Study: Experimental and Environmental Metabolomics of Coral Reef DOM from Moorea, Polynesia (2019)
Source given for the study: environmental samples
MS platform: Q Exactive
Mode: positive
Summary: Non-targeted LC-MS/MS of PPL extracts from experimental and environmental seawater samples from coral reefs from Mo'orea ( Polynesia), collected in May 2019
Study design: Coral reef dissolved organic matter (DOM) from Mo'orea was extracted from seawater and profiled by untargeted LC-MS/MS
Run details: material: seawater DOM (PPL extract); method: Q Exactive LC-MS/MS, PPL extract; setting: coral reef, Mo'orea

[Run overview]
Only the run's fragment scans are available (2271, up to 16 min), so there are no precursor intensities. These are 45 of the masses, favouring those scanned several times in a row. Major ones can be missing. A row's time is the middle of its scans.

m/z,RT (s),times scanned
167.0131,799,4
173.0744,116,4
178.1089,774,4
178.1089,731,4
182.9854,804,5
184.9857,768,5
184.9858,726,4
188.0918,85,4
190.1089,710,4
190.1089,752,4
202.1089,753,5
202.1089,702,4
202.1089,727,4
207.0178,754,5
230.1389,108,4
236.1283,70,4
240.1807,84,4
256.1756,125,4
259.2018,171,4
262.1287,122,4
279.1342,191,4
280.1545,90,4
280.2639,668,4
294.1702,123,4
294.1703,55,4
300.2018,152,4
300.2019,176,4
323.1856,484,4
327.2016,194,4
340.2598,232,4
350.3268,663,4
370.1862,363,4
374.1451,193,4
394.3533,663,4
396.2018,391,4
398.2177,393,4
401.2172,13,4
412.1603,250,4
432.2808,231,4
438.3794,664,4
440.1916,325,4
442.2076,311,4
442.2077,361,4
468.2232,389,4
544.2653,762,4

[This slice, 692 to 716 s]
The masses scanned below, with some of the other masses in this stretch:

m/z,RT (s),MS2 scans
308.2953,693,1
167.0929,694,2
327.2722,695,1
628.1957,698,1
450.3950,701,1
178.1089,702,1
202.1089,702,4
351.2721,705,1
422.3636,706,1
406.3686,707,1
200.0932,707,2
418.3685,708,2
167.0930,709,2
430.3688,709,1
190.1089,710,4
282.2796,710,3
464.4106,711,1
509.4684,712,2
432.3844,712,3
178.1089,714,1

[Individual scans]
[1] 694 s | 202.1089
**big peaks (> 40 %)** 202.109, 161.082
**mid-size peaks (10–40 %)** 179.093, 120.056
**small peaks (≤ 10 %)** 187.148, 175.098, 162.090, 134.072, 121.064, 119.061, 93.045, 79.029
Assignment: Ion formula C10H12N5+; adduct and structure open. Estimated probability 0.99.
Annotated peaks:
79.029: C4H3N2+
93.045: C5H5N2+
120.056: C6H6N3+ (C4H6N2 lost)
134.072: C7H8N3+ (C3H4N2 lost)
161.082: C8H9N4+ (C2H3N lost)
175.098: C9H11N4+ (HCN lost)
202.109: C10H12N5+ precursor

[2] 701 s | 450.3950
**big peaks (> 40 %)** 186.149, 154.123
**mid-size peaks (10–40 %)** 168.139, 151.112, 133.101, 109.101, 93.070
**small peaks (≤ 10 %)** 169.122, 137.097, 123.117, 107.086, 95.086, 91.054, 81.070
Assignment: Ion formula C28H52NO3+; adduct and structure open. Estimated probability 0.93.
Annotated peaks:
81.070: C6H9+
93.070: C7H9+
95.086: C7H11+
107.086: C8H11+
109.101: C8H13+
123.117: C9H15+
133.101: C10H13+
137.097: C9H13O+
151.112: C10H15O+
154.123: C9H16NO+
168.139: C10H18NO+
169.122: C10H17O2+
186.149: C10H20NO2+

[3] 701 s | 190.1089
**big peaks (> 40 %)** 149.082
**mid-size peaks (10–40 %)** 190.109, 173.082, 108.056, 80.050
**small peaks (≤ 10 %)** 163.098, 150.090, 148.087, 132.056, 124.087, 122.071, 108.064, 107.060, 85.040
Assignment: Ion formula C9H12N5+; adduct and structure open. Estimated probability 0.99.
Annotated peaks:
80.050: C5H6N+
107.060: C6H7N2+ (C3H5N3 lost)
108.056: C5H6N3+ (C4H6N2 lost)
122.071: C6H8N3+ (C3H4N2 lost)
124.087: C6H10N3+ (C3H2N2 lost)
132.056: C7H6N3+ (C2H6N2 lost)
148.087: C8H10N3+ (CH2N2 lost)
149.082: C7H9N4+ (C2H3N lost)
163.098: C8H11N4+ (HCN lost)
173.082: C9H9N4+ (NH3 lost)
190.109: C9H12N5+ precursor

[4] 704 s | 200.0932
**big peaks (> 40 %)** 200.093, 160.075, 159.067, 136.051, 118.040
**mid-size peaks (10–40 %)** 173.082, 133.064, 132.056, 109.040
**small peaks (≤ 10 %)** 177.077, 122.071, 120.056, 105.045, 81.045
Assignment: Ion formula C10H10N5+; adduct and structure open. Estimated probability 0.93.
Annotated peaks:
105.045: C6H5N2+ (C4H5N3 lost)
118.040: C6H4N3+ (C4H6N2 lost)
120.056: C6H6N3+ (C4H4N2 lost)
122.071: C6H8N3+ (C4H2N2 lost)
132.056: C7H6N3+ (C3H4N2 lost)
133.064: C7H7N3+•
159.067: C8H7N4+ (C2H3N lost)
160.075: C8H8N4+•
173.082: C9H9N4+ (HCN lost)
200.093: C10H10N5+ precursor

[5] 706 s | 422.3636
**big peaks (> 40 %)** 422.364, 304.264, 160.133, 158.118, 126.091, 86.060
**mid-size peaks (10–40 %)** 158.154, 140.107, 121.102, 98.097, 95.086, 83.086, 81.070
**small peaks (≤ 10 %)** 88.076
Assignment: Ion formula C26H48NO3+; adduct and structure open. Estimated probability 0.98.
Annotated peaks:
81.070: C6H9+
83.086: C6H11+
86.060: C4H8NO+
88.076: C4H10NO+
95.086: C7H11+
98.097: C6H12N+
121.102: C9H13+
126.091: C7H12NO+
140.107: C8H14NO+
158.118: C8H16NO2+
158.154: C9H20NO+
160.133: C8H18NO2+
304.264: C20H34NO+
422.364: C26H48NO3+ precursor

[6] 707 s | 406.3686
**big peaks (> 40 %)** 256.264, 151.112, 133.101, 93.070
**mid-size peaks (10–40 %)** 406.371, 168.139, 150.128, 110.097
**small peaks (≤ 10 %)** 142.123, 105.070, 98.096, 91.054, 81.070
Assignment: Ion formula C26H48NO2+; adduct and structure open. Estimated probability 0.96.
Annotated peaks:
81.070: C6H9+
91.054: C7H7+
93.070: C7H9+
98.096: C6H12N+
105.070: C8H9+
110.097: C7H12N+
133.101: C10H13+
142.123: C8H16NO+
150.128: C10H16N+
151.112: C10H15O+
168.139: C10H18NO+
256.264: C16H34NO+
406.371: C26H48NO2+ precursor

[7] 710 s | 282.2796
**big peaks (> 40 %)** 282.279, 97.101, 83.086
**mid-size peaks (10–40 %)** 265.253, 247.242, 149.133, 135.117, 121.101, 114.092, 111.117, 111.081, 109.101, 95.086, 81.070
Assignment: Ion formula C18H36NO+; adduct and structure open. Estimated probability 1.00. Class: Fatty Acyls. May be an in-source fragment.
Annotated peaks:
81.070: C6H9+
83.086: C6H11+
95.086: C7H11+
97.101: C7H13+
109.101: C8H13+
111.081: C7H11O+
111.117: C8H15+
114.092: C6H12NO+
121.101: C9H13+
135.117: C10H15+
149.133: C11H17+
247.242: C18H31+ (H2O + NH3 lost)
265.253: C18H33O+ (NH3 lost)
282.279: C18H36NO+ precursor

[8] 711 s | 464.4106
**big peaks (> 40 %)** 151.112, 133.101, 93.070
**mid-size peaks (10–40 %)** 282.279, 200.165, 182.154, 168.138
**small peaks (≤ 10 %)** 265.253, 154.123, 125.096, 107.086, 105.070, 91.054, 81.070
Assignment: C29H54NO3+; most likely C29H53NO3 as [M+H]+. No structure assigned. Estimated probability 0.86.
Annotated peaks:
81.070: C6H9+
91.054: C7H7+
93.070: C7H9+
105.070: C8H9+
107.086: C8H11+
125.096: C8H13O+
133.101: C10H13+
151.112: C10H15O+
154.123: C9H16NO+
168.138: C10H18NO+
182.154: C11H20NO+
200.165: C11H22NO2+
282.279: C18H36NO+

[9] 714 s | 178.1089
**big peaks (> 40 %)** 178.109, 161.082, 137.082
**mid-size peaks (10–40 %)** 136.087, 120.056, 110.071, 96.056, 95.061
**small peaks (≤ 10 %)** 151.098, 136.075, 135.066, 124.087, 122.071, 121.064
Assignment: Ion formula C8H12N5+; adduct and structure open. Estimated probability 1.00.
Annotated peaks:
95.061: C5H7N2+ (C3H5N3 lost)
96.056: C4H6N3+ (C4H6N2 lost)
110.071: C5H8N3+ (C3H4N2 lost)
120.056: C6H6N3+ (C2H6N2 lost)
122.071: C6H8N3+ (C2H4N2 lost)
124.087: C6H10N3+ (C2H2N2 lost)
135.066: C6H7N4+ (C2H5N lost)
136.087: C7H10N3+ (CH2N2 lost)
137.082: C6H9N4+ (C2H3N lost)
151.098: C7H11N4+ (HCN lost)
161.082: C8H9N4+ (NH3 lost)
178.109: C8H12N5+ precursor

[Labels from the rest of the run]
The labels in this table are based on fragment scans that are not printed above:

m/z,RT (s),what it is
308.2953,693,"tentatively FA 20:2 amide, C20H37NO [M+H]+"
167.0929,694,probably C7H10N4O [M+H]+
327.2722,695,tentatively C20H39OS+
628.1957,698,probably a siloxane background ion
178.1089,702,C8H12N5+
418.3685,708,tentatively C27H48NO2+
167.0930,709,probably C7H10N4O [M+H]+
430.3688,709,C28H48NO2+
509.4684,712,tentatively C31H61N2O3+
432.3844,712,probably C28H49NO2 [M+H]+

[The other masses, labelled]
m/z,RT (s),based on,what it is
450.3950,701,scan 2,C28H52NO3+
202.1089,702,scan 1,C10H12N5+
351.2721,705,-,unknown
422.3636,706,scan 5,C26H48NO3+
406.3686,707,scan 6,C26H48NO2+
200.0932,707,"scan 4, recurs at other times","C10H10N5+ (perhaps background, or a peak's tail)"
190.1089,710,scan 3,C9H12N5+
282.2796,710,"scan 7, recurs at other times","C18H36NO+ (perhaps background, or a peak's tail)"
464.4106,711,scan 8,probably C29H53NO3 [M+H]+
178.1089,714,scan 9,C8H12N5+